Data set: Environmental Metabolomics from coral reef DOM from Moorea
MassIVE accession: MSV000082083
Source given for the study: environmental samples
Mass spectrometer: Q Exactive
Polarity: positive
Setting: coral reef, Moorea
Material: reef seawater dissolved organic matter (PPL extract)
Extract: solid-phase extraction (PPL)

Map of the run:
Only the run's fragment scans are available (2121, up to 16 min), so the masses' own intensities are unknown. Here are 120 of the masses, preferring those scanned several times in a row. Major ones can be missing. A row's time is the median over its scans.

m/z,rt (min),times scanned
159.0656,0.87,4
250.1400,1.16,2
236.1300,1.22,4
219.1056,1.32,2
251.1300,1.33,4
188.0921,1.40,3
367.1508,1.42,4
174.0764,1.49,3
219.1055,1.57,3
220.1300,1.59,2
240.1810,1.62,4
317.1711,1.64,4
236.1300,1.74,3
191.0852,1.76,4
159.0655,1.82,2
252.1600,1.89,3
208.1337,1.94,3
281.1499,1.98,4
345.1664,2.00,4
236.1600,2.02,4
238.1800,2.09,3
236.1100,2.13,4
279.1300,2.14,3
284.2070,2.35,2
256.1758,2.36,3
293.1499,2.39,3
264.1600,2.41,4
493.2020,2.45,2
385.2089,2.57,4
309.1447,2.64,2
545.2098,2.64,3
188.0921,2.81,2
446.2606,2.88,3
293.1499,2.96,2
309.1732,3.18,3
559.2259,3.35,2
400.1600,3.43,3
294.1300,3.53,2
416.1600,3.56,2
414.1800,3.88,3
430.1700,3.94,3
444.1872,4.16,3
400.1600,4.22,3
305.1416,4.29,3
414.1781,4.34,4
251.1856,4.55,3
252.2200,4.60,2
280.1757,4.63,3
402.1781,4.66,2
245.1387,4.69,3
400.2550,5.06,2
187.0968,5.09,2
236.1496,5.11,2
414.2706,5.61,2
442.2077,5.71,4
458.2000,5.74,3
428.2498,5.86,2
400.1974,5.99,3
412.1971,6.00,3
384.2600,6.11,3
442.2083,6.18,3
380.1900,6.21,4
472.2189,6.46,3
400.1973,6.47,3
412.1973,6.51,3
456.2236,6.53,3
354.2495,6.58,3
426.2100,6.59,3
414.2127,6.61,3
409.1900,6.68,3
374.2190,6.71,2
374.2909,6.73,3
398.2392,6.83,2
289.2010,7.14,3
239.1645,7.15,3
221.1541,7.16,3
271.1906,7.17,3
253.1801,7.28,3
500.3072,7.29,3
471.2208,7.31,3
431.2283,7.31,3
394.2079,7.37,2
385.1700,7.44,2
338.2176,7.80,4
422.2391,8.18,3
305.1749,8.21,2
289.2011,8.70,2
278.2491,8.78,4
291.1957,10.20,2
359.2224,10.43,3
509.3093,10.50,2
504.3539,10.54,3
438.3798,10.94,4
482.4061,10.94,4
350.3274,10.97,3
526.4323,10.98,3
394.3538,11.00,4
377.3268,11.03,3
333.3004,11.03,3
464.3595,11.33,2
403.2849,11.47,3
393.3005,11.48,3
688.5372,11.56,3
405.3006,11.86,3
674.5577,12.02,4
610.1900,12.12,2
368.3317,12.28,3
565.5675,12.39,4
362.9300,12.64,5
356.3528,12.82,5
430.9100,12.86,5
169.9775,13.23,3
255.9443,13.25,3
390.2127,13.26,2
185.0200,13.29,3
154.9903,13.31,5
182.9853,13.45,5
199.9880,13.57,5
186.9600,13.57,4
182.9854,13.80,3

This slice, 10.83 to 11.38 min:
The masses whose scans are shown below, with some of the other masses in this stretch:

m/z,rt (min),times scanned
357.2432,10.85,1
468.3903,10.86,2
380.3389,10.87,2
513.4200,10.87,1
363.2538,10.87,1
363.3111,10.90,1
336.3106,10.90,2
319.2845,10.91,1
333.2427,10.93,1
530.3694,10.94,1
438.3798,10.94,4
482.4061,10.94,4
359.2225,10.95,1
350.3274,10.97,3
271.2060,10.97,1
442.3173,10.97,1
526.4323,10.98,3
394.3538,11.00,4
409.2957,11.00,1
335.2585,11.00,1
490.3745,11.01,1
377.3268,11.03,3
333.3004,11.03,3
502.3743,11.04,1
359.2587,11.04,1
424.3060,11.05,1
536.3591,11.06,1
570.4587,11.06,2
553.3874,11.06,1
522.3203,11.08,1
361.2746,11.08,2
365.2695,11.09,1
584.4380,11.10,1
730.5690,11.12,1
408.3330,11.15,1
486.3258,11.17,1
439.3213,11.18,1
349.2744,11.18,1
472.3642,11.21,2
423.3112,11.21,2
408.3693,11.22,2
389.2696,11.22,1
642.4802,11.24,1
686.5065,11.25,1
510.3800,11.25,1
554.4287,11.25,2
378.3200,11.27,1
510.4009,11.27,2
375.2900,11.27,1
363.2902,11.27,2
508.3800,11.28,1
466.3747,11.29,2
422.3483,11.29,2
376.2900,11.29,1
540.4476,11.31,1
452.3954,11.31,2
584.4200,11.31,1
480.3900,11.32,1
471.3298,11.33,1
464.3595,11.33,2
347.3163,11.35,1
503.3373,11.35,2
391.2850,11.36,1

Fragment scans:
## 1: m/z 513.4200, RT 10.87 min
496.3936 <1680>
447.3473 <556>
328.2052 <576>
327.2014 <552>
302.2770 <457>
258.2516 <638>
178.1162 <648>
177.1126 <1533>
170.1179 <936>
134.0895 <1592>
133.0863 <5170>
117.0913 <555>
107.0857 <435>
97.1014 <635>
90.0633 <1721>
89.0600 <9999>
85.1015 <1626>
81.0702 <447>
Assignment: Best ion formula, uncertain: C26H58NO8+. The selected precursor is its M+1 isotope peak.

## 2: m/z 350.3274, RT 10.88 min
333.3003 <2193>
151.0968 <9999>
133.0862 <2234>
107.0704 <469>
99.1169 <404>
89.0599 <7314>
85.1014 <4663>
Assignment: [M+NH4]+ of C19H40O4; a weak lead is 2-[2-(2-tridecoxyethoxy)ethoxy]ethanol, CCCCCCCCCCCCCOCCOCCOCCO or something close to it.
Peak formulas, by exact mass: 333.3003: C19H41O4+ (loss of NH3); 151.0968: C6H15O4+ (loss of C13H29N); 107.0704: C4H11O3+; 99.1169: C7H15+; 85.1014: C6H13+

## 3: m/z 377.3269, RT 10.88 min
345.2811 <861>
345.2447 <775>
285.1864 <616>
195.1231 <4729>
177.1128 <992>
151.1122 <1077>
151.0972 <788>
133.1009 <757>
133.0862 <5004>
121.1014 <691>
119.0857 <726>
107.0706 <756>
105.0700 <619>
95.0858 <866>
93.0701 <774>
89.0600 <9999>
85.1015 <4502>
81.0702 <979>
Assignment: [M+H]+ of C21H44O5; a weak lead is 2-[2-[2-(2-tridecoxyethoxy)ethoxy]ethoxy]ethanol, CCCCCCCCCCCCCOCCOCCOCCOCCO or something close to it.
Peak formulas, by exact mass: 195.1231: C8H19O5+ (loss of C13H26); 151.1122: C10H15O+; 151.0972: C6H15O4+; 133.1009: C10H13+; 121.1014: C9H13+; 119.0857: C9H11+; 107.0706: C4H11O3+; 105.0700: C8H9+; 95.0858: C7H11+; 93.0701: C7H9+; 85.1015: C6H13+; 81.0702: C6H9+

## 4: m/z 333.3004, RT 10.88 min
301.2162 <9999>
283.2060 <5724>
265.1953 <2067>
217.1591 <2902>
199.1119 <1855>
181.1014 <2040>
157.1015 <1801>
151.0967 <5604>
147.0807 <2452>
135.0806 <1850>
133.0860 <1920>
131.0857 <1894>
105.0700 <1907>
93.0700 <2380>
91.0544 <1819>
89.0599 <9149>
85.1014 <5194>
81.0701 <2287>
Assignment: Elutes with scan 2, and together they fit one molecule, C19H40O4, as [M+NH4]+ there and [M+H]+ here. So this ion is probably C19H41O4+.

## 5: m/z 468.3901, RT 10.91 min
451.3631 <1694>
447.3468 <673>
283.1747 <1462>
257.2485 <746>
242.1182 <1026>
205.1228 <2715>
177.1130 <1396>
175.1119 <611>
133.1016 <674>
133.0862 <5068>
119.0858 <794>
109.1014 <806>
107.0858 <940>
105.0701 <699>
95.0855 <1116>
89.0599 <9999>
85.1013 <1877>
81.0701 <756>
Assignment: Best ion formula, uncertain: C24H54NO7+.
Peak formulas, by exact mass: 451.3631: C24H51O7+ (loss of NH3); 283.1747: C12H27O7+ (loss of C12H27N); 257.2485: C16H33O2+; 205.1228: C13H17O2+; 175.1119: C12H15O+; 133.1016: C10H13+; 119.0858: C9H11+; 109.1014: C8H13+; 107.0858: C8H11+; 105.0701: C8H9+; 95.0855: C7H11+; 85.1013: C6H13+; 81.0701: C6H9+
Possible structures for C24H50O7 [M+NH4]+ (probability): 15% Hexaethylene glycol monododecyl ether, CCCCCCCCCCCCOCCOCCOCCOCCOCCOCCO; 85% other

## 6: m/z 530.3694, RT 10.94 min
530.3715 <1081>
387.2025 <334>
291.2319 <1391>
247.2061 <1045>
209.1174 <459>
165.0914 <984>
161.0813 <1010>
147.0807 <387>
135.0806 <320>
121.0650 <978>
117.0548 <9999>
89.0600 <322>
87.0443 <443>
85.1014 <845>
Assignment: [M+NH4]+ of C28H48O8; a weak lead is CCCCCCCCCc1ccc(OCCOCCOCCOCCOCCOCC(=O)OC)cc1 or something close to it.
Peak formulas, by exact mass: 530.3715: C28H52NO8+ precursor; 291.2319: C19H31O2+; 247.2061: C17H27O+; 209.1174: C12H17O3+; 165.0914: C10H13O2+; 161.0813: C7H13O4+; 121.0650: C8H9O+; 117.0548: C5H9O3+; 87.0443: C4H7O2+; 85.1014: C6H13+
Possible structures for C28H48O8 [M+NH4]+ (probability): 27% CCCCCCCCCc1ccc(OCCOCCOCCOCCOCCOCC(=O)OC)cc1; 9% CCCCCCC(C)(C)c1ccc(OCCOCCOCCOCCOCCOCC(=O)OC)cc1 (in silico); 64% other

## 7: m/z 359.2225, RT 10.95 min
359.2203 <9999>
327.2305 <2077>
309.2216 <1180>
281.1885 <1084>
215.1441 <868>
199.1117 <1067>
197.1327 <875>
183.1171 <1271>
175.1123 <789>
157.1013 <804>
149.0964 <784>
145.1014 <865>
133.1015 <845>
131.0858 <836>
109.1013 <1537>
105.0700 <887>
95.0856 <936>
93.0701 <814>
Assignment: The ion is C22H31O4+.
Peak formulas, by exact mass: 359.2203: C22H31O4+ precursor; 215.1441: C15H19O+ (loss of C7H12O3); 199.1117: C14H15O+ (loss of C8H16O3); 197.1327: C15H17+ (loss of C7H14O4); 183.1171: C14H15+ (loss of C8H16O4); 175.1123: C12H15O+ (loss of C10H16O3); 157.1013: C12H13+; 149.0964: C10H13O+; 145.1014: C11H13+; 133.1015: C10H13+; 131.0858: C10H11+; 109.1013: C8H13+; 105.0700: C8H9+; 95.0856: C7H11+; 93.0701: C7H9+

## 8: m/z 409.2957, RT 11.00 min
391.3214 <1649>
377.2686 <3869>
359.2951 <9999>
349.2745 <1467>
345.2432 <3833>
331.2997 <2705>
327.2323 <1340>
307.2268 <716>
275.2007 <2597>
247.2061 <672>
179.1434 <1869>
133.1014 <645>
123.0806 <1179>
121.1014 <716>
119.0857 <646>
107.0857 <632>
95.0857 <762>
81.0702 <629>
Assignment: Ion C24H41O5+, likely [M+H]+ of C24H40O5; structure open.
Peak formulas, by exact mass: 377.2686: C23H37O4+ (loss of CH4O); 349.2745: C22H37O3+ (loss of C2H4O2); 345.2432: C22H33O3+; 331.2997: C23H39O+ (loss of CH2O4); 327.2323: C22H31O2+; 307.2268: C19H31O3+ (loss of C5H10O2); 275.2007: C18H27O2+ (loss of C6H14O3); 247.2061: C17H27O+ (loss of C7H14O4); 179.1434: C12H19O+; 133.1014: C10H13+; 123.0806: C8H11O+; 121.1014: C9H13+; 119.0857: C9H11+; 107.0857: C8H11+; 95.0857: C7H11+; 81.0702: C6H9+

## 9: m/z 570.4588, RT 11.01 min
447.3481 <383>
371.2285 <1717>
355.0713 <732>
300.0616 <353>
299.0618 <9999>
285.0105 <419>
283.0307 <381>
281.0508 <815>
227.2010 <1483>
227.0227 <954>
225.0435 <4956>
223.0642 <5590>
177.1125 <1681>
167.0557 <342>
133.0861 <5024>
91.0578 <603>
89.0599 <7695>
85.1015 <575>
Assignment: Likely siloxane background ion.

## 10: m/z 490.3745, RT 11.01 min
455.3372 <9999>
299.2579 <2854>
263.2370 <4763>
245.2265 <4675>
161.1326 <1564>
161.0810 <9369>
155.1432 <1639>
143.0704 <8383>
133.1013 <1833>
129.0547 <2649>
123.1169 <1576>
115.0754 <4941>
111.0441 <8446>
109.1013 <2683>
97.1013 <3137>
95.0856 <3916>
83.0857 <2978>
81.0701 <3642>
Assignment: [M+NH4]+ of C26H48O7; a weak lead is CCCCCCCCC(O)C(CCCCCCCC(=O)OCC)OC(=O)CCCCC(=O)O or something close to it.
Peak formulas, by exact mass: 455.3372: C26H47O6+ (loss of H2O + NH3); 299.2579: C18H35O3+ (loss of C8H17NO4); 263.2370: C18H31O+; 245.2265: C18H29+; 161.1326: C12H17+; 161.0810: C7H13O4+; 155.1432: C10H19O+; 143.0704: C7H11O3+; 133.1013: C10H13+; 129.0547: C6H9O3+; 123.1169: C9H15+; 115.0754: C6H11O2+; 111.0441: C6H7O2+; 109.1013: C8H13+; 97.1013: C7H13+; 95.0856: C7H11+; 83.0857: C6H11+; 81.0701: C6H9+

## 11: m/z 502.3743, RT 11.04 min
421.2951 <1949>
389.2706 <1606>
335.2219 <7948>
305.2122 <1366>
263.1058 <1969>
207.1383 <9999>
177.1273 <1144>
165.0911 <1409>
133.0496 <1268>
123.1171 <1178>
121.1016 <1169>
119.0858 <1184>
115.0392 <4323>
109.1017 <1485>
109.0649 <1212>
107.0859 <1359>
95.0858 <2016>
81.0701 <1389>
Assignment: Ion C27H52NO7+, likely [M+NH4]+ of C27H48O7; structure open. A better scan would help confirm this.
Peak formulas, by exact mass: 421.2951: C25H41O5+; 389.2706: C24H37O4+; 207.1383: C13H19O2+; 177.1273: C12H17O+; 165.0911: C10H13O2+; 133.0496: C5H9O4+; 123.1171: C9H15+; 121.1016: C9H13+; 119.0858: C9H11+; 115.0392: C5H7O3+; 109.1017: C8H13+; 109.0649: C7H9O+; 107.0859: C8H11+; 95.0858: C7H11+; 81.0701: C6H9+

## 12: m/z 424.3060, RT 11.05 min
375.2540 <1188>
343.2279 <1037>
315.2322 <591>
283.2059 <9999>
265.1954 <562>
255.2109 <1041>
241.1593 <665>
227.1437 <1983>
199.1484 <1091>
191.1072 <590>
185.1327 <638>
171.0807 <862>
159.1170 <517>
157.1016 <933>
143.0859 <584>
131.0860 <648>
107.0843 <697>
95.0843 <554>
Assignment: Ion C24H42NO5+, likely [M+NH4]+ of C24H38O5; structure open. Much of the strong signal is not assigned to this ion.

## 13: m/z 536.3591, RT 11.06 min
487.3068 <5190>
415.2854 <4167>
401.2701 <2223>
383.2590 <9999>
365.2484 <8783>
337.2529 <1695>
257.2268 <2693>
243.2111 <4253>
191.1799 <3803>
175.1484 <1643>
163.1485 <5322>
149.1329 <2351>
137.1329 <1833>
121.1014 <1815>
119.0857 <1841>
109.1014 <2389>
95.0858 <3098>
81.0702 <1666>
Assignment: Ion C30H50NO7+, likely [M+NH4]+ of C30H46O7; structure open. A better scan would help confirm this.
Peak formulas, by exact mass: 487.3068: C29H43O6+; 415.2854: C26H39O4+ (loss of C4H11NO3); 401.2701: C25H37O4+ (loss of C5H13NO3); 257.2268: C19H29+; 243.2111: C18H27+; 191.1799: C14H23+; 175.1484: C13H19+; 163.1485: C12H19+; 149.1329: C11H17+; 137.1329: C10H17+; 121.1014: C9H13+; 119.0857: C9H11+; 109.1014: C8H13+; 95.0858: C7H11+; 81.0702: C6H9+

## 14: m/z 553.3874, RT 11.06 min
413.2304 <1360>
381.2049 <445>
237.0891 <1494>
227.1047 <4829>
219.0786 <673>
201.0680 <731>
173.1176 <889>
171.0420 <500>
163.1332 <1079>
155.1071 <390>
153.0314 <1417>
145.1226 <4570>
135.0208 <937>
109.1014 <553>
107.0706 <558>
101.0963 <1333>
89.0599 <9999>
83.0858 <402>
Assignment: Fragments with one fitting formula: 173.1176 C9H17O3+, 163.1332 C8H19O3+, 145.1226 C8H17O2+, 109.1014 C8H13+, 107.0706 C4H11O3+, 101.0963 C6H13O+, 89.0599 C4H9O2+. Often a marker: 89.0599 (polyethylene glycol unit); isomers are possible. Formula candidates: C28H58O8P+, score 0.35; C33H54NaO5+, score 0.08. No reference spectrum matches.

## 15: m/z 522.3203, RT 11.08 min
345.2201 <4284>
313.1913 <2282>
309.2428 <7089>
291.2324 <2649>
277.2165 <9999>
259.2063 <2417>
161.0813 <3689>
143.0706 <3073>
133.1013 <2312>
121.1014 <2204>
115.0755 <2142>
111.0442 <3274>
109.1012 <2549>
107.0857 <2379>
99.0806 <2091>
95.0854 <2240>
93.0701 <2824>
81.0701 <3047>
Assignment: Fragments with one fitting formula: 161.0813 C7H13O4+, 143.0706 C7H11O3+, 133.1013 C10H13+, 121.1014 C9H13+, 115.0755 C6H11O2+, 111.0442 C6H7O2+, 109.1012 C8H13+, 107.0857 C8H11+, 99.0806 C6H11O+, 95.0854 C7H11+, 93.0701 C7H9+, 81.0701 C6H9+. Formula: undetermined. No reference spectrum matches.

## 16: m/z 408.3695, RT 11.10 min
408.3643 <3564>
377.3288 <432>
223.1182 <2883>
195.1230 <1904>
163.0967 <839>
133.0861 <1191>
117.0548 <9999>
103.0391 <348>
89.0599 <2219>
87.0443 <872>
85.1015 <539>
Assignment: Ion C22H50NO5+, likely [M+NH4]+ of C22H46O5; structure open. A better scan would help confirm this.
Peak formulas, by exact mass: 408.3643: C22H50NO5+ precursor; 195.1230: C8H19O5+; 163.0967: C7H15O4+; 117.0548: C5H9O3+; 87.0443: C4H7O2+; 85.1015: C6H13+
Possible structures for C22H46O5 [M+NH4]+ (probability): 24% 2-[2-[2-(2-tetradecoxyethoxy)ethoxy]ethoxy]ethanol, CCCCCCCCCCCCCCOCCOCCOCCOCCO; 76% other

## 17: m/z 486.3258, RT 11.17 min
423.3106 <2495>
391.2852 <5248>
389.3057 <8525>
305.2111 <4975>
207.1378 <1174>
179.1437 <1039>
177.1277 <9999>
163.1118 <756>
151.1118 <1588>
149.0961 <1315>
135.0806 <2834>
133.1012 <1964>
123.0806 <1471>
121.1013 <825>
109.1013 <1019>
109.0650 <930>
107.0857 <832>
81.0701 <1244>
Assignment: Best ion formula, uncertain: C26H48NO5S+.
Peak formulas, by exact mass: 423.3106: C25H43O5+ (loss of CH5NS); 391.2852: C24H39O4+; 389.3057: C25H41O3+; 305.2111: C19H29O3+; 207.1378: C13H19O2+; 179.1437: C12H19O+; 177.1277: C12H17O+; 163.1118: C11H15O+; 151.1118: C10H15O+; 149.0961: C10H13O+; 135.0806: C9H11O+; 133.1012: C10H13+; 123.0806: C8H11O+; 121.1013: C9H13+; 109.1013: C8H13+; 109.0650: C7H9O+; 107.0857: C8H11+; 81.0701: C6H9+

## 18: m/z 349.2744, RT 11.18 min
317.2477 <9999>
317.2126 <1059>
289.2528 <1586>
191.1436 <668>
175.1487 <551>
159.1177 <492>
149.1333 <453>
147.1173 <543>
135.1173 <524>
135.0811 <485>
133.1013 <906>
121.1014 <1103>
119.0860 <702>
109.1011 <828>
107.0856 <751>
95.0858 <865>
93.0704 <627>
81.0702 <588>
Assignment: The ion is C22H37O3+.
Peak formulas, by exact mass: 317.2477: C21H33O2+ (loss of CH4O); 289.2528: C20H33O+ (loss of C2H4O2); 191.1436: C13H19O+ (loss of C9H18O2); 175.1487: C13H19+ (loss of C9H18O3); 159.1177: C12H15+ (loss of C10H22O3); 149.1333: C11H17+; 147.1173: C11H15+; 135.1173: C10H15+; 135.0811: C9H11O+; 133.1013: C10H13+; 121.1014: C9H13+; 119.0860: C9H11+; 109.1011: C8H13+; 107.0856: C8H11+; 95.0858: C7H11+; 93.0704: C7H9+; 81.0702: C6H9+

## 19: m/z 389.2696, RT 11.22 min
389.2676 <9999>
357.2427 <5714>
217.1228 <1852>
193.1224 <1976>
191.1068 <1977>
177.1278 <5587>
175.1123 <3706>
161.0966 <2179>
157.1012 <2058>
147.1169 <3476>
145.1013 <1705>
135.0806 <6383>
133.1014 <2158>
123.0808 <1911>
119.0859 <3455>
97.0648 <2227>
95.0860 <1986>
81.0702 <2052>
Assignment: The ion is C24H37O4+.
Peak formulas, by exact mass: 389.2676: C24H37O4+ precursor; 357.2427: C23H33O3+ (loss of CH4O); 217.1228: C14H17O2+ (loss of C10H20O2); 193.1224: C12H17O2+ (loss of C12H20O2); 191.1068: C12H15O2+ (loss of C12H22O2); 177.1278: C12H17O+; 175.1123: C12H15O+; 161.0966: C11H13O+; 157.1012: C12H13+; 147.1169: C11H15+; 145.1013: C11H13+; 135.0806: C9H11O+; 133.1014: C10H13+; 123.0808: C8H11O+; 119.0859: C9H11+; 97.0648: C6H9O+; 95.0860: C7H11+; 81.0702: C6H9+

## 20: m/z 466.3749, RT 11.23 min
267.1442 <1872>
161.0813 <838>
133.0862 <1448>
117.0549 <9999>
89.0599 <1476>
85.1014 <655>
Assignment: [M+NH4]+ of C24H48O7; a weak lead is CCCCCCCCCCCCCOCCOCCOCCOCCOCC(=O)OC or something close to it.
Peak formulas, by exact mass: 267.1442: C11H23O7+ (loss of C13H29N); 161.0813: C7H13O4+; 117.0549: C5H9O3+; 85.1014: C6H13+

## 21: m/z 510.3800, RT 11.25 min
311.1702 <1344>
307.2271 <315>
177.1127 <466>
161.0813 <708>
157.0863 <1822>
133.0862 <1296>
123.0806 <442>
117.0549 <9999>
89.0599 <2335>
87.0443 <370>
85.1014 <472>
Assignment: The ion is C29H52NO6+. This ion alone may not settle the call.
Peak formulas, by exact mass: 161.0813: C7H13O4+; 157.0863: C8H13O3+; 123.0806: C8H11O+; 117.0549: C5H9O3+; 85.1014: C6H13+

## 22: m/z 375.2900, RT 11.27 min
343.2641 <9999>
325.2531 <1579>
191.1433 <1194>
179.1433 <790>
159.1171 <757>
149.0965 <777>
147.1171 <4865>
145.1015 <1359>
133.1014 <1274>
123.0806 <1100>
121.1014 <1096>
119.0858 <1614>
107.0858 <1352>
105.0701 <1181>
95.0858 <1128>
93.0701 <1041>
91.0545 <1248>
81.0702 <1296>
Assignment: The ion is C24H39O3+.
Peak formulas, by exact mass: 343.2641: C23H35O2+ (loss of CH4O); 325.2531: C23H33O+; 191.1433: C13H19O+ (loss of C11H20O2); 179.1433: C12H19O+ (loss of C12H20O2); 159.1171: C12H15+; 149.0965: C10H13O+; 147.1171: C11H15+; 145.1015: C11H13+; 133.1014: C10H13+; 123.0806: C8H11O+; 121.1014: C9H13+; 119.0858: C9H11+; 107.0858: C8H11+; 105.0701: C8H9+; 95.0858: C7H11+; 93.0701: C7H9+; 91.0545: C7H7+; 81.0702: C6H9+

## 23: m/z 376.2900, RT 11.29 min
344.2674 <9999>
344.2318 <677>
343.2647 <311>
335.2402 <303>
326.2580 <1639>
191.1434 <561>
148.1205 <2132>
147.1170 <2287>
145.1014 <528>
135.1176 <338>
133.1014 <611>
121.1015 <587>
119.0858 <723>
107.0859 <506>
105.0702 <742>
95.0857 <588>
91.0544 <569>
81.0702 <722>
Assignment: Fragments with one fitting formula: 147.1170 C11H15+, 145.1014 C11H13+, 133.1014 C10H13+, 121.1015 C9H13+, 119.0858 C9H11+, 107.0859 C8H11+, 105.0702 C8H9+, 95.0857 C7H11+, 91.0544 C7H7+, 81.0702 C6H9+. Formula: undetermined. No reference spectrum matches.

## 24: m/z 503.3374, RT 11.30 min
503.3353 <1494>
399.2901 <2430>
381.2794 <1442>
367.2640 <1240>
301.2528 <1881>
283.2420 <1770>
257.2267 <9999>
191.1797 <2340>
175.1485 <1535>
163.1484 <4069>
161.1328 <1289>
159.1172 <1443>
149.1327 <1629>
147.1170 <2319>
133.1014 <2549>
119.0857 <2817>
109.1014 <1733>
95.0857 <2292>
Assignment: The ion is C30H47O6+. Class: Prenol lipids.
Peak formulas, by exact mass: 503.3353: C30H47O6+ precursor; 399.2901: C26H39O3+ (loss of C4H8O3); 381.2794: C26H37O2+ (loss of C4H10O4); 367.2640: C25H35O2+ (loss of C5H12O4); 301.2528: C21H33O+; 283.2420: C21H31+; 257.2267: C19H29+; 191.1797: C14H23+; 175.1485: C13H19+; 163.1484: C12H19+; 161.1328: C12H17+; 159.1172: C12H15+; 149.1327: C11H17+; 147.1170: C11H15+; 133.1014: C10H13+; 119.0857: C9H11+; 109.1014: C8H13+; 95.0857: C7H11+

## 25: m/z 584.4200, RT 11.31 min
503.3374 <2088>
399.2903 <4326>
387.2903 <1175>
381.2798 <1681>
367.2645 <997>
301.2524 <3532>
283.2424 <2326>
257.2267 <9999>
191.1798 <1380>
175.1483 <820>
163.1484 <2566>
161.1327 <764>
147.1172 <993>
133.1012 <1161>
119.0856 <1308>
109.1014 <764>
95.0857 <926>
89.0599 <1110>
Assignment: Fragments with one fitting formula: 163.1484 C12H19+, 161.1327 C12H17+, 147.1172 C11H15+, 133.1012 C10H13+, 119.0856 C9H11+, 109.1014 C8H13+, 95.0857 C7H11+, 89.0599 C4H9O2+. Formula: undetermined. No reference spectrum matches.

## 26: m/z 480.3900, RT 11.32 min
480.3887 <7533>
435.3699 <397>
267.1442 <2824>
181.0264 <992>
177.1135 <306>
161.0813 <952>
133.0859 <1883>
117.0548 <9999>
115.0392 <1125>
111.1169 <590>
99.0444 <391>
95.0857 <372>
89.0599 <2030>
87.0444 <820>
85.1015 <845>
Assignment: Ion C25H54NO7+, likely [M+NH4]+ of C25H50O7; structure open.
Peak formulas, by exact mass: 480.3887: C25H54NO7+ precursor; 267.1442: C11H23O7+; 161.0813: C7H13O4+; 117.0548: C5H9O3+; 115.0392: C5H7O3+; 111.1169: C8H15+; 87.0444: C4H7O2+; 85.1015: C6H13+
Possible structures for C25H50O7 [M+NH4]+ (probability): 22% CCCCCCCCCCCCCCOCCOCCOCCOCCOCC(=O)OC (in silico); 78% other

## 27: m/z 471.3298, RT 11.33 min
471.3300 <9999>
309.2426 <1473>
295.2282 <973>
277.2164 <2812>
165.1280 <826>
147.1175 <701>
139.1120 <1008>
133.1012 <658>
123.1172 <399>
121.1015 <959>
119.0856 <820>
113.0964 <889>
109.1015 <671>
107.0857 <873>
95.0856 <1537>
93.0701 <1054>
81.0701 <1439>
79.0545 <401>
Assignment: Comes out with scan 20, and together they fit one molecule, C24H48O7, as [M+NH4]+ there and [M+Na]+ here. The ion is then C24H48NaO7+.
Peak formulas, by exact mass: 471.3300: C24H48NaO7+ precursor; 165.1280: C11H17O+; 147.1175: C11H15+; 139.1120: C9H15O+; 133.1012: C10H13+; 123.1172: C9H15+; 121.1015: C9H13+; 119.0856: C9H11+; 113.0964: C7H13O+; 109.1015: C8H13+; 107.0857: C8H11+; 95.0856: C7H11+; 93.0701: C7H9+; 81.0701: C6H9+; 79.0545: C6H7+

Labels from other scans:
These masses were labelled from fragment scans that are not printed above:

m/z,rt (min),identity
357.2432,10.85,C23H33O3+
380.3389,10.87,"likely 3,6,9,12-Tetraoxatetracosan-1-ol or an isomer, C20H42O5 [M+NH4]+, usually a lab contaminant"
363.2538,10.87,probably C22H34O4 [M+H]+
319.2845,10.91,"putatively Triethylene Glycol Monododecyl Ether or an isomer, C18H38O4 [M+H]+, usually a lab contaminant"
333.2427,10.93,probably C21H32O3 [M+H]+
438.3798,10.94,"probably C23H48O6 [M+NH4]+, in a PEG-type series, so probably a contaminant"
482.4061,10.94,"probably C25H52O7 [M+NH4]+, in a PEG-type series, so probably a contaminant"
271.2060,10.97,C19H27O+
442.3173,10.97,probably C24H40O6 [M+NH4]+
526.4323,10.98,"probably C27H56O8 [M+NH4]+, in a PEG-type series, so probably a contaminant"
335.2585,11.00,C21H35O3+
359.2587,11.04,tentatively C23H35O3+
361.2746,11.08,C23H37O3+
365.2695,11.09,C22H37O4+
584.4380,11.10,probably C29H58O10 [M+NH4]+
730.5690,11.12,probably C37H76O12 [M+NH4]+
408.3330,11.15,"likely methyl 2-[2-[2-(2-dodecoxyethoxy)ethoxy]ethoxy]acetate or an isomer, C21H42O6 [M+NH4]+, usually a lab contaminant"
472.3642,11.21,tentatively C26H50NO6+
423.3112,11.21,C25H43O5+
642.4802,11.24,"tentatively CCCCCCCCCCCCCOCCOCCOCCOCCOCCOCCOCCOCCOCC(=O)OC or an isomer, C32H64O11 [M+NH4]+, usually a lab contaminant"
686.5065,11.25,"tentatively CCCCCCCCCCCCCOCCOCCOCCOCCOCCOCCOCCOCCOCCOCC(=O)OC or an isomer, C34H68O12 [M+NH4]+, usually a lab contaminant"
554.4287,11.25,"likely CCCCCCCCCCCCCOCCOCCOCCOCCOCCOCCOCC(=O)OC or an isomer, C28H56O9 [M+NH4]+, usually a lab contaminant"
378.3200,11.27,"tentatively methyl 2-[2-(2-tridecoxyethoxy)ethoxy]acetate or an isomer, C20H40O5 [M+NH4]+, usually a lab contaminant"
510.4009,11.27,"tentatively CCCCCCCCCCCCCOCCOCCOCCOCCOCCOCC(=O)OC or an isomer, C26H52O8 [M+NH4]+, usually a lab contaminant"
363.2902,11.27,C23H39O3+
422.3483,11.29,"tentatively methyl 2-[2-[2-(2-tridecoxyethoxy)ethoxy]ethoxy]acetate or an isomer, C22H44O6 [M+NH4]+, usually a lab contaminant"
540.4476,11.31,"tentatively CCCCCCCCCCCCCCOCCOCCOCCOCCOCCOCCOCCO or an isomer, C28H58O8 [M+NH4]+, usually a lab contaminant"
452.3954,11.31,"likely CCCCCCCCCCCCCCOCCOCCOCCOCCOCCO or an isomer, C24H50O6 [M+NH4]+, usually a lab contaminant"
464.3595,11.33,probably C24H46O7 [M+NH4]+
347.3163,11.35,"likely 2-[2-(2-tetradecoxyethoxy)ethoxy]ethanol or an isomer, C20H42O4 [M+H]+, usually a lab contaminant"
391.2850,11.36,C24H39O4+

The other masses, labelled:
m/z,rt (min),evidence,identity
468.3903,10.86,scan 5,tentatively C24H54NO7+
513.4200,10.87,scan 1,perhaps an isotope peak of C26H58NO8+
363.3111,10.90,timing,"probably [M+H]+ of the molecule that gives 380.3389 (likely 3,6,9,12-Tetraoxatetracosan-1-ol or an isomer), usually a lab contaminant"
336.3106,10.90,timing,"probably [M+NH4]+ of the molecule that gives 319.2845 (putatively Triethylene Glycol Monododecyl Ether or an isomer), usually a lab contaminant"
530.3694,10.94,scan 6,"tentatively CCCCCCCCCc1ccc(OCCOCCOCCOCCOCCOCC(=O)OC)cc1 or an isomer, C28H48O8 [M+NH4]+, usually a lab contaminant"
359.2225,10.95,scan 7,C22H31O4+
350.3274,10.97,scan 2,"tentatively 2-[2-(2-tridecoxyethoxy)ethoxy]ethanol or an isomer, C19H40O4 [M+NH4]+, usually a lab contaminant"
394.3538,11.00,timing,"probably [M+NH4]+ of the molecule that gives 377.3268 (C21H44O5), usually a lab contaminant"
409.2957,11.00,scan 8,probably C24H40O5 [M+H]+
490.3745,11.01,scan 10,"tentatively CCCCCCCCC(O)C(CCCCCCCC(=O)OCC)OC(=O)CCCCC(=O)O or an isomer, C26H48O7 [M+NH4]+"
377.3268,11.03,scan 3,"tentatively 2-[2-[2-(2-tridecoxyethoxy)ethoxy]ethoxy]ethanol or an isomer, C21H44O5 [M+H]+, usually a lab contaminant"
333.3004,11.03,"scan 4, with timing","probably [M+H]+ of the molecule that gives 350.3274 (tentatively 2-[2-(2-tridecoxyethoxy)ethoxy]ethanol or an isomer), usually a lab contaminant"
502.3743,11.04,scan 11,"probably C27H48O7 [M+NH4]+, in a PEG-type series, so probably a contaminant"
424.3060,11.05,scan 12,probably C24H38O5 [M+NH4]+ (the spectrum may be mixed)
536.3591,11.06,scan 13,probably C30H46O7 [M+NH4]+
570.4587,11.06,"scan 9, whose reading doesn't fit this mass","likely an ethoxylated polymer, in a series with steps of C2H4O"
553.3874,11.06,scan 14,unknown
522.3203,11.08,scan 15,unknown
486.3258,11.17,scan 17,tentatively C26H48NO5S+
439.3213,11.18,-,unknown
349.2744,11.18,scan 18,C22H37O3+
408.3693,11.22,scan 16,probably C22H46O5 [M+NH4]+
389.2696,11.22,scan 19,C24H37O4+
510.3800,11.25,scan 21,probably C29H52NO6+
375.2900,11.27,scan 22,C24H39O3+
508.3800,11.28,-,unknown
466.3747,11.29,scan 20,"tentatively CCCCCCCCCCCCCOCCOCCOCCOCCOCC(=O)OC or an isomer, C24H48O7 [M+NH4]+, usually a lab contaminant"
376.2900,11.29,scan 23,unknown
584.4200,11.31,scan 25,unknown
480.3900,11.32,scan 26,probably C25H50O7 [M+NH4]+
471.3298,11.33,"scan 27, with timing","probably [M+Na]+ of the molecule that gives 466.3747 (tentatively CCCCCCCCCCCCCOCCOCCOCCOCCOCC(=O)OC or an isomer), usually a lab contaminant"
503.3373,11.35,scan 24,C30H47O6+

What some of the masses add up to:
- At 10.87 min, 2 masses probably come from one molecule, likely 3,6,9,12-Tetraoxatetracosan-1-ol or an isomer (C20H42O5), usually a lab contaminant: 380.3389 [M+NH4]+ and 363.3111 [M+H]+.
- At 10.91 min, 2 masses probably come from one molecule, putatively Triethylene Glycol Monododecyl Ether or an isomer (C18H38O4), usually a lab contaminant: 319.2845 [M+H]+ and 336.3106 [M+NH4]+.
- At 10.97 min, 2 masses probably come from one molecule, tentatively 2-[2-(2-tridecoxyethoxy)ethoxy]ethanol or an isomer (C19H40O4), usually a lab contaminant: 350.3274 [M+NH4]+ and 333.3004 [M+H]+.
- At 11.03 min, 2 masses probably come from one molecule, tentatively 2-[2-[2-(2-tridecoxyethoxy)ethoxy]ethoxy]ethanol or an isomer (C21H44O5), usually a lab contaminant: 377.3268 [M+H]+ and 394.3538 [M+NH4]+.
- At 11.29 min, 2 masses probably come from one molecule, tentatively CCCCCCCCCCCCCOCCOCCOCCOCCOCC(=O)OC or an isomer (C24H48O7), usually a lab contaminant: 466.3747 [M+NH4]+ and 471.3298 [M+Na]+.